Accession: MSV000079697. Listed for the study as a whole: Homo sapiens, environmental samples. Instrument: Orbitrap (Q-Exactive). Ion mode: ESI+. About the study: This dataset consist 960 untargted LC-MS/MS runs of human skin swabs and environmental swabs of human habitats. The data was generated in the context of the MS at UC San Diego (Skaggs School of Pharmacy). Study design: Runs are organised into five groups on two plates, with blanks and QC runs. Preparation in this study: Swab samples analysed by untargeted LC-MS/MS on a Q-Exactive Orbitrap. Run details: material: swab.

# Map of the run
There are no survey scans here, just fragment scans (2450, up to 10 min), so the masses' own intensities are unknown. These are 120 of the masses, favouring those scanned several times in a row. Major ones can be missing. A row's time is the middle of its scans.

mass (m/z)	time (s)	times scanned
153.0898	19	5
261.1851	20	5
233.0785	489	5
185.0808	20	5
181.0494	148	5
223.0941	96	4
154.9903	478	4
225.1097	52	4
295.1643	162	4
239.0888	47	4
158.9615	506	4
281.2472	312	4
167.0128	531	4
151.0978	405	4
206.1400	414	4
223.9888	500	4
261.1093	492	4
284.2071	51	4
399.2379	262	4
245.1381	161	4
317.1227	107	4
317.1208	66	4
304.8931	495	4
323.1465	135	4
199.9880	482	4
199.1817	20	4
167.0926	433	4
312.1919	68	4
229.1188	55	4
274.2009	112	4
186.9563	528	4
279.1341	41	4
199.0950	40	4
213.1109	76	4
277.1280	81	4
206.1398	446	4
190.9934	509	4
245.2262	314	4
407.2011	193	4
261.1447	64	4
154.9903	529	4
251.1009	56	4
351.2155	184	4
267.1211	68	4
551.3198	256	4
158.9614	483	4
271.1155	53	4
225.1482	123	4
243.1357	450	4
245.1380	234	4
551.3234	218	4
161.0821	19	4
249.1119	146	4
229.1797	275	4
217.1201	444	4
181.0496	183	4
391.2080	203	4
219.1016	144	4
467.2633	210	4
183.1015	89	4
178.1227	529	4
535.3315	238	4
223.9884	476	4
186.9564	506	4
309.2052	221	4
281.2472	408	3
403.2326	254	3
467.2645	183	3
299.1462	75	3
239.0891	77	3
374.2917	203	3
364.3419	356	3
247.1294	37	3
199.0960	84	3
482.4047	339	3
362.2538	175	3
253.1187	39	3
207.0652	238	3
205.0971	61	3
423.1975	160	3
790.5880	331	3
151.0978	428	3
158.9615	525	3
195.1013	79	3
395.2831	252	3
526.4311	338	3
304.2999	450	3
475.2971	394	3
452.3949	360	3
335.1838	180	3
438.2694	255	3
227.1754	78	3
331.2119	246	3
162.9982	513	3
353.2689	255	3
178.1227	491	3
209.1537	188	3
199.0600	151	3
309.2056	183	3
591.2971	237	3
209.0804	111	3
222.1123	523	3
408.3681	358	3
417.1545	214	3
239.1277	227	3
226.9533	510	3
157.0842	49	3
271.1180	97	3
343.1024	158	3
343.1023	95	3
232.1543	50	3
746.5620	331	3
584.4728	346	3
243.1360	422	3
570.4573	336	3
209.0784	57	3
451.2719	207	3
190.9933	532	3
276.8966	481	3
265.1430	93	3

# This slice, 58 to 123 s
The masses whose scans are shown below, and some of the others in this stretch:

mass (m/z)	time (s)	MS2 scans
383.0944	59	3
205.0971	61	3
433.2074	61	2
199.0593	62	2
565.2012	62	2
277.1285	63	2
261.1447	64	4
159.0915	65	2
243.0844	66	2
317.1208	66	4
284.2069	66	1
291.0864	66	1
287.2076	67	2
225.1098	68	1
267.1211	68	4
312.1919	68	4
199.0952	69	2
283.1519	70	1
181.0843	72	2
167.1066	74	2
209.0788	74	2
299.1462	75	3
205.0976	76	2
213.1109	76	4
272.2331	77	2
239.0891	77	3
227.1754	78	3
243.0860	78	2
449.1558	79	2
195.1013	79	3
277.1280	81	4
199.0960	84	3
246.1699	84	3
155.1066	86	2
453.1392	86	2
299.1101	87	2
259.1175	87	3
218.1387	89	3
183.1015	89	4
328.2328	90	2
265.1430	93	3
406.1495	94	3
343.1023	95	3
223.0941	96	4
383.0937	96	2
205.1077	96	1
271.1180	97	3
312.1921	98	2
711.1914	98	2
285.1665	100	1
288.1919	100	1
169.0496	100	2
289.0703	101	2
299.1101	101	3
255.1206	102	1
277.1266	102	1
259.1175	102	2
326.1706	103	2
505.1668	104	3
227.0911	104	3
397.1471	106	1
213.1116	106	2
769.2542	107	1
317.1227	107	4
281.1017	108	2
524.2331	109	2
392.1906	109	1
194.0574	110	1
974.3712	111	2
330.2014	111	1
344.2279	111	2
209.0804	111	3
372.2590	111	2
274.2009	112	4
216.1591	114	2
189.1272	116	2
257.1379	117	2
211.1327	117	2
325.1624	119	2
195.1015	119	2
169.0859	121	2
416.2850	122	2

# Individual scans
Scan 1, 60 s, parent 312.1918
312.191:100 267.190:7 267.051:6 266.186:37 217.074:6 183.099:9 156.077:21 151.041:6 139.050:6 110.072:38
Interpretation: Ion C15H26N3O4+, likely [M+H]+ of C15H25N3O4; structure open.
Peak assignments:
  110.072 = C5H8N3+
  139.050 = C6H7N2O2+
  156.077 = C6H10N3O2+
  266.186 = C14H24N3O2+
  312.191 = C15H26N3O4+ (precursor)

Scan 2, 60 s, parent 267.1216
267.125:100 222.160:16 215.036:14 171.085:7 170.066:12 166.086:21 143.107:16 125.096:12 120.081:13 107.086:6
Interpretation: By mass alone: 120.081 C8H10N+, 107.086 C8H11+.

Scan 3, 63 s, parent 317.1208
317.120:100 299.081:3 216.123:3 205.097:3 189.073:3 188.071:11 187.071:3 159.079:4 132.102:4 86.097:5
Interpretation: By mass alone: 86.097 C5H12N+.

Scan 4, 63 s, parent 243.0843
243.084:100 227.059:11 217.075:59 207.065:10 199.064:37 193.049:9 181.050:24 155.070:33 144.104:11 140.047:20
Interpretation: The ion is C9H16NaO6+. This ion alone may not settle the call.

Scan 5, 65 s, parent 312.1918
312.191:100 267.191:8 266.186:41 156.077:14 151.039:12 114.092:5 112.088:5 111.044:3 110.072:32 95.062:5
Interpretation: Ion C15H26N3O4+, likely [M+H]+ of C15H25N3O4; structure open.
Peak assignments:
  110.072 = C5H8N3+
  111.044 = C6H7O2+
  114.092 = C6H12NO+
  151.039 = C8H7O3+
  156.077 = C6H10N3O2+
  266.186 = C14H24N3O2+
  312.191 = C15H26N3O4+ (precursor)
Possible structures for C15H25N3O4 [M+H]+ (probability):
  O=C(CCCCCCCCO)NC(Cc1cnc[nH]1)C(=O)O (in silico): 9%
  CCCCCC1OC(O)CC1n1cnc(CC(N)C(=O)O)c1: 9%
  CC(O)CCCCCCC(=O)NC(Cc1cnc[nH]1)C(=O)O (in silico): 3%
  other: 79%

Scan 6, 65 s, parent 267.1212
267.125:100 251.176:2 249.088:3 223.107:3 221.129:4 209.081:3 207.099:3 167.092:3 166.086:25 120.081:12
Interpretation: By mass alone: 120.081 C8H10N+.

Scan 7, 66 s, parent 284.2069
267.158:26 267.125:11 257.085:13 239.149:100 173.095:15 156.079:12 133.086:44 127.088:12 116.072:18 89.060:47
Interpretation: Ion C12H30NO6+, likely [M+NH4]+ of C12H26O6; structure open. A better scan would help confirm this.
Peak assignments:
  89.060 = C4H9O2+
  133.086 = C6H13O3+
  239.149 = C10H23O6+
Possible structures for C12H26O6 [M+NH4]+ (probability):
  3,6,9,12,15-Pentaoxaheptadecan-1-ol, CCOCCOCCOCCOCCOCCO: 49%
  other: 51%

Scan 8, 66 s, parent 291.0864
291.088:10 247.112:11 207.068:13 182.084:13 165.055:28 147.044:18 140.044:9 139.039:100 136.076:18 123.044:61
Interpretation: Tentatively epicatechin, Oc1cc(O)c2c(c1)OC(c1ccc(O)c(O)c1)C(O)C2 (C15H14O6, [M+H]+). A better scan would help confirm this.
Peak assignments:
  123.044 = C7H7O2+
  139.039 = C7H7O3+
  147.044 = C9H7O2+
  165.055 = C9H9O3+
  291.088 = C15H15O6+ (precursor)
Possible structures for C15H14O6 [M+H]+ (probability):
  epicatechin, Oc1cc(O)c2c(c1)OC(c1ccc(O)c(O)c1)C(O)C2: 57%
  Oc1cc(O)c(CC2OC2c2ccc(O)c(O)c2)c(O)c1: 3%
  2-(2,3-dihydroxyphenyl)-3,4-dihydro-2H-chromene-3,5,7-triol, Oc1cc(O)c2c(c1)OC(c1cccc(O)c1O)C(O)C2: 3%
  other: 37%

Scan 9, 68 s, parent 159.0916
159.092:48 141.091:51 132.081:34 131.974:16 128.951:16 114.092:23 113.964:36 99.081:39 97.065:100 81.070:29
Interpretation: The ion is C10H11N2+. A better scan would help confirm this. Much of the strong signal is not assigned to this ion.

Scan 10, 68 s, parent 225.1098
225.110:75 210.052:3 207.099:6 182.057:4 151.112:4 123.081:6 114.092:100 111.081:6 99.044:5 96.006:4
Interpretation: Ion formula probably C10H18NaO4+. Much of the strong signal is not assigned to this ion.

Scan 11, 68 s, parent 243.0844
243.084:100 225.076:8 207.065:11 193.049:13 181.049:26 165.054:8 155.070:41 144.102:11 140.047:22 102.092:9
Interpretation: Not annotated.

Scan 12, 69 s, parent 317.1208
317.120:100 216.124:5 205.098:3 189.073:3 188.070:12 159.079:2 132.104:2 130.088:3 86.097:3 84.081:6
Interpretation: By mass alone: 86.097 C5H12N+, 84.081 C5H10N+.

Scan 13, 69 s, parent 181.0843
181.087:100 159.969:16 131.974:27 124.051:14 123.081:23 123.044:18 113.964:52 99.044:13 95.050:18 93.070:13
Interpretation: By mass alone: 123.044 C7H7O2+, 99.044 C5H7O2+, 93.070 C7H9+.

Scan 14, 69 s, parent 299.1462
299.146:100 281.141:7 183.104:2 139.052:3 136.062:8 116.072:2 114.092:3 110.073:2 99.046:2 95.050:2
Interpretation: By mass alone: 136.062 C5H6N5+.

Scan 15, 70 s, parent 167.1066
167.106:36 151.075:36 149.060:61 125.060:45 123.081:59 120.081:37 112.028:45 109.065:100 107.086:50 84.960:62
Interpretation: Losses from the precursor: C3H6 to 125.060, C2H4O2 to 107.086. By mass alone: 125.060 C7H9O2+, 120.081 C8H10N+, 109.065 C7H9O+, 107.086 C8H11+.

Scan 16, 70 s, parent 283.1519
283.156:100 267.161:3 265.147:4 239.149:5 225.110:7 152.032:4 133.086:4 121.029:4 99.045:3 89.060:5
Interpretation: By mass alone: 89.060 C4H9O2+.

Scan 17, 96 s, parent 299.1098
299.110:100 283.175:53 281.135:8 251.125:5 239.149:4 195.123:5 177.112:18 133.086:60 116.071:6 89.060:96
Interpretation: The ion is C12H20NaO7+. This ion alone may not settle the call.
Peak assignments:
  89.060 = C4H9O2+
  133.086 = C6H13O3+
  177.112 = C8H17O4+
  195.123 = C8H19O5+
  299.110 = C12H20NaO7+ (precursor)

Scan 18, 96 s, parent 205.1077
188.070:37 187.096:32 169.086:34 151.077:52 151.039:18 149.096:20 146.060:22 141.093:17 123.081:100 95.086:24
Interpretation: Ion formula probably C9H17O5+. This ion alone may not settle the call.
Peak assignments:
  95.086 = C7H11+
  169.086 = C9H13O3+
  187.096 = C9H15O4+

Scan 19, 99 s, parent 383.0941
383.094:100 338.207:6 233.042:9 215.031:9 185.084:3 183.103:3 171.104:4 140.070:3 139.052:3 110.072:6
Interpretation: Not annotated.

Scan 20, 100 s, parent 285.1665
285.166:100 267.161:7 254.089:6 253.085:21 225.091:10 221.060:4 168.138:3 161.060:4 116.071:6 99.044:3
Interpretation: Unassigned.

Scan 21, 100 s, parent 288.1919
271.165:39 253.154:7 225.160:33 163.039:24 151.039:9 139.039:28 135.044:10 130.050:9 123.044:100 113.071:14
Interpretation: Ion C13H26N3O4+, likely [M+H]+ of C13H25N3O4; structure open. Likely class: Carboxylic acids and derivatives.
Peak assignments:
  113.071 = C5H9N2O+
  123.044 = C7H7O2+
  130.050 = C5H8NO3+
  135.044 = C8H7O2+
  139.039 = C7H7O3+
  151.039 = C8H7O3+
  225.160 = C12H21N2O2+
  253.154 = C13H21N2O3+
  271.165 = C13H23N2O4+
Possible structures for C13H25N3O4 [M+H]+ (probability):
  Citrulline-C7:0, CCCCCCC(=O)NC(CCCNC(N)=O)C(=O)O (in silico): 10%
  other: 90%

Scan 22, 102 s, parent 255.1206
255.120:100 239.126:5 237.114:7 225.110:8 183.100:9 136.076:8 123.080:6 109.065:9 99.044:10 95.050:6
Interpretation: Ion formula probably C11H20NaO5+. This ion alone may not settle the call.
Peak assignments:
  95.050 = C6H7O+
  99.044 = C5H7O2+
  109.065 = C7H9O+
  183.100 = C8H16NaO3+
  225.110 = C10H18NaO4+
  255.120 = C11H20NaO5+ (precursor)

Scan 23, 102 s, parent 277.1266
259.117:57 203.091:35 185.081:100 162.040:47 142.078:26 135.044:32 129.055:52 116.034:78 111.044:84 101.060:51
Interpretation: Ion formula probably C12H21O7+. A better scan would help confirm this.
Peak assignments:
  101.060 = C5H9O2+
  111.044 = C6H7O2+
  129.055 = C6H9O3+
  135.044 = C8H7O2+
  142.078 = C11H10+•
  185.081 = C9H13O4+
  203.091 = C9H15O5+
  259.117 = C12H19O6+

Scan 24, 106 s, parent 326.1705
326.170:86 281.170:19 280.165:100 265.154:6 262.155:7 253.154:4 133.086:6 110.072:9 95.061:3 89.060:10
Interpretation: Ion C15H24N3O5+, likely [M+H]+ of C15H23N3O5; structure open.
Peak assignments:
  89.060 = C4H9O2+
  110.072 = C5H8N3+
  133.086 = C6H13O3+
  262.155 = C14H20N3O2+
  265.154 = C14H21N2O3+
  280.165 = C14H22N3O3+
  326.170 = C15H24N3O5+ (precursor)
Possible structures for C15H23N3O5 [M+H]+ (probability):
  O=C(O)CCCCCCCC(=O)NC(Cc1cnc[nH]1)C(=O)O (in silico): 20%
  other: 80%

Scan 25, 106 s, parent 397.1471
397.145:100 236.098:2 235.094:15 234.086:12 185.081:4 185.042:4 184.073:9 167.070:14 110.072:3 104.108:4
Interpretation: Losses from the precursor: C6H10O5 to 235.094.

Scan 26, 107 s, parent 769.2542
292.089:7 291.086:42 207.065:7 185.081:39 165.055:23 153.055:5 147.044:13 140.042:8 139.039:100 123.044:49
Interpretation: Ion formula probably C35H45O19+.
Peak assignments:
  123.044 = C7H7O2+
  139.039 = C7H7O3+
  147.044 = C9H7O2+
  153.055 = C8H9O3+
  165.055 = C9H9O3+
  185.081 = C9H13O4+
  207.065 = C11H11O4+
  291.086 = C15H15O6+

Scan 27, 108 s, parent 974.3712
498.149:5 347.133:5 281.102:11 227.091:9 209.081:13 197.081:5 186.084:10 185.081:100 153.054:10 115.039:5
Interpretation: Ion formula probably C40H64NO26+.
Peak assignments:
  115.039 = C5H7O3+
  153.054 = C8H9O3+
  185.081 = C9H13O4+
  197.081 = C10H13O4+
  209.081 = C11H13O4+
  227.091 = C11H15O5+
  281.102 = C14H17O6+
  347.133 = C15H23O9+
  498.149 = C36H20NO2+

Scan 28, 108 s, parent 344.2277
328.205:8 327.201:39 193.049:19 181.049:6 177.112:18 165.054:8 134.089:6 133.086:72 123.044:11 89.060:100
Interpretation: [M+NH4]+ of C14H30O8, probably heptaethylene glycol, OCCOCCOCCOCCOCCOCCOCCO.
Peak assignments:
  89.060 = C4H9O2+ (*CCOCCO)
  123.044 = C7H7O2+
  133.086 = C6H13O3+ (*CCOCCOCCO)
  165.054 = C9H9O3+
  177.112 = C8H17O4+ (*CCOCCOCCOCCO)
  327.201 = C14H31O8+
Possible structures for C14H30O8 [M+NH4]+ (probability):
  heptaethylene glycol, OCCOCCOCCOCCOCCOCCOCCO: 80%
  other: 20%

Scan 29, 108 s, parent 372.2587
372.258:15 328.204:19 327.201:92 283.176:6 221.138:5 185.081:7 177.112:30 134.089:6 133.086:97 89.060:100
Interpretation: Ion C16H38NO8+, likely [M+NH4]+ of C16H34O8; structure open.
Peak assignments:
  89.060 = C4H9O2+
  133.086 = C6H13O3+
  177.112 = C8H17O4+
  185.081 = C9H13O4+
  283.176 = C12H27O7+
  327.201 = C14H31O8+
  372.258 = C16H38NO8+ (precursor)

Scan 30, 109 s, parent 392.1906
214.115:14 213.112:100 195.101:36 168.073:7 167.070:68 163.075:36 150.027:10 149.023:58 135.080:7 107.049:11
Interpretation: [M+NH4]+ of C17H26O9; a weak lead is Dihydrosyringin, COc1cc(CCCO)cc(OC)c1OC1OC(CO)C(O)C(O)C1O or something close to it.
Peak assignments:
  107.049 = C7H7O+
  135.080 = C9H11O+
  149.023 = C8H5O3+
  163.075 = C10H11O2+
  167.070 = C9H11O3+
  195.101 = C11H15O3+
  213.112 = C11H17O4+

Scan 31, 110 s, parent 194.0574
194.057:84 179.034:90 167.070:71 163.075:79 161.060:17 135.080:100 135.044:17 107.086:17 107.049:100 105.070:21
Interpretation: Unknown.

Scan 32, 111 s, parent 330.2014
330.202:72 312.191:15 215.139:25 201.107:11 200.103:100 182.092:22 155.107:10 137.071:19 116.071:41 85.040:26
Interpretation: Ion formula probably C15H28N3O5+. A better scan would help confirm this.
Peak assignments:
  85.040 = C3H5N2O+
  116.071 = C5H10NO2+
  137.071 = C7H9N2O+
  155.107 = C9H15O2+
  182.092 = C8H12N3O2+
  200.103 = C8H14N3O3+
  215.139 = C10H19N2O3+
  312.191 = C15H26N3O4+
  330.202 = C15H28N3O5+ (precursor)

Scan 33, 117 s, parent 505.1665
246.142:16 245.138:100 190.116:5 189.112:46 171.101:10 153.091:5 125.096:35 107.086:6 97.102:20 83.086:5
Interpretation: Tentatively the lipid LPI 9:1;O2 (C18H33O14P, [M+H]+).
Peak assignments:
  83.086 = C6H11+
  97.102 = C7H13+
  107.086 = C8H11+
  153.091 = C9H13O2+
  171.101 = C9H15O3+
  189.112 = C9H17O4+
  245.138 = C12H21O5+

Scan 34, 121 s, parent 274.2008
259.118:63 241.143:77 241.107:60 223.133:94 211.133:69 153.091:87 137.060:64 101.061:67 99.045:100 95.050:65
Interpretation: Ion formula probably C14H28NO4+.

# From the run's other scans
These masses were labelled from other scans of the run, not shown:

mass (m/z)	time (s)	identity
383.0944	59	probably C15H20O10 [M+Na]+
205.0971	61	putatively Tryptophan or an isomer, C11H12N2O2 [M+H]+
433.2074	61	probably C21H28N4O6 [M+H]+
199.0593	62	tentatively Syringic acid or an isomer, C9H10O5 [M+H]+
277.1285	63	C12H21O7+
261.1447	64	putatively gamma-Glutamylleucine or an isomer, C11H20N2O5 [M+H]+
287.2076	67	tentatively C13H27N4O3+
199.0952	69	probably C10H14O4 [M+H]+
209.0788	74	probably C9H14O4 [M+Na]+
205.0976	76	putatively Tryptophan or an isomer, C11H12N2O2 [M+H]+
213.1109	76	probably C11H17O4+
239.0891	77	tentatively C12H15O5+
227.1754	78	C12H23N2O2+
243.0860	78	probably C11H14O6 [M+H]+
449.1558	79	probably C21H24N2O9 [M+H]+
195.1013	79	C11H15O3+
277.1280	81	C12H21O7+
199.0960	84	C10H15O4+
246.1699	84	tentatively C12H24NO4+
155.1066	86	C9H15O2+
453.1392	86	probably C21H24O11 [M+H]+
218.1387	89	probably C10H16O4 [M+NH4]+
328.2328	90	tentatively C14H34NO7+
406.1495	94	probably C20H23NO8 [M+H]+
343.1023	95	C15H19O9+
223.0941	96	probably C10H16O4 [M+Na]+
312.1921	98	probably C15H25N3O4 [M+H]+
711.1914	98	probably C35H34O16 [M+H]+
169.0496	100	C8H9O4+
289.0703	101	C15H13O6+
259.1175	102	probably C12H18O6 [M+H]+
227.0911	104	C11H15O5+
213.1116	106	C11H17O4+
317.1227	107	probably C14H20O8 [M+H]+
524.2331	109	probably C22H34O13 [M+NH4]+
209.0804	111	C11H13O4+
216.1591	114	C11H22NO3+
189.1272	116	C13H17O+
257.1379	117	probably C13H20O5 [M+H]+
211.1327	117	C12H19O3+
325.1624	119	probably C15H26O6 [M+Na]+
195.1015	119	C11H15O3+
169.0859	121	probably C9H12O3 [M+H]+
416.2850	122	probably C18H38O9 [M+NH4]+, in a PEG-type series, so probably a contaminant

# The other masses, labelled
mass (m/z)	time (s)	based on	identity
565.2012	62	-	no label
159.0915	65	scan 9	probably C10H11N2+ (the spectrum may be mixed)
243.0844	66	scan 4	probably C9H16NaO6+
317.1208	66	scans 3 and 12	no label
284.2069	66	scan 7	probably C12H26O6 [M+NH4]+
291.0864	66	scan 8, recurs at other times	tentatively epicatechin, C15H14O6 [M+H]+ (perhaps background, or a peak's tail)
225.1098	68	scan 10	tentatively C10H18NaO4+ (the spectrum may be mixed)
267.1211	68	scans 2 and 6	no label
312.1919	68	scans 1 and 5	probably C15H25N3O4 [M+H]+
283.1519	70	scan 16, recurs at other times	no label (perhaps background, or a peak's tail)
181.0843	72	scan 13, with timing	probably [M+H-H2O]+ of the molecule that gives 199.0952 (C10H14O4)
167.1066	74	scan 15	no label
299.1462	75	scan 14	no label
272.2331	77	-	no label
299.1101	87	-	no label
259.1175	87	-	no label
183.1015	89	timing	probably [M+H-H2O]+ of the molecule that gives 218.1387 (C10H16O4)
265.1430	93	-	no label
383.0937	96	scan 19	no label
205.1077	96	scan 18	tentatively C9H17O5+
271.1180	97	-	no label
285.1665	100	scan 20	no label
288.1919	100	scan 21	probably C13H25N3O4 [M+H]+
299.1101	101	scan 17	probably C12H20NaO7+
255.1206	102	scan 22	tentatively C11H20NaO5+
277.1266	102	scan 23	tentatively C12H21O7+
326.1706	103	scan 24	probably C15H23N3O5 [M+H]+
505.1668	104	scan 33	tentatively LPI 9:1;O2, C18H33O14P [M+H]+
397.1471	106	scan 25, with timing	probably [M+Na]+ of the molecule that gives 392.1906 (tentatively Dihydrosyringin or an isomer)
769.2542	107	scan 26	tentatively C35H45O19+
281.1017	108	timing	probably [M+H-2H2O]+ of the molecule that gives 317.1227 (C14H20O8)
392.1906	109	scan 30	tentatively Dihydrosyringin or an isomer, C17H26O9 [M+NH4]+
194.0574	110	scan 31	no label
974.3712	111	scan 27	tentatively C40H64NO26+
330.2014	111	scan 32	tentatively C15H28N3O5+
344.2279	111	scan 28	likely heptaethylene glycol, C14H30O8 [M+NH4]+, usually a lab contaminant
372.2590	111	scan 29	probably C16H34O8 [M+NH4]+, in a PEG-type series, so probably a contaminant
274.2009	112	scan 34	tentatively C14H28NO4+

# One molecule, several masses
- At 69 s, 2 masses probably come from one molecule, C10H14O4: 199.0952 [M+H]+ and 181.0843 [M+H-H2O]+.
- At 89 s, 2 masses probably come from one molecule, C10H16O4: 218.1387 [M+NH4]+ and 183.1015 [M+H-H2O]+.
- At 107 s, 2 masses probably come from one molecule, C14H20O8: 317.1227 [M+H]+ and 281.1017 [M+H-2H2O]+.
- At 109 s, 2 masses probably come from one molecule, tentatively Dihydrosyringin or an isomer (C17H26O9): 392.1906 [M+NH4]+ and 397.1471 [M+Na]+.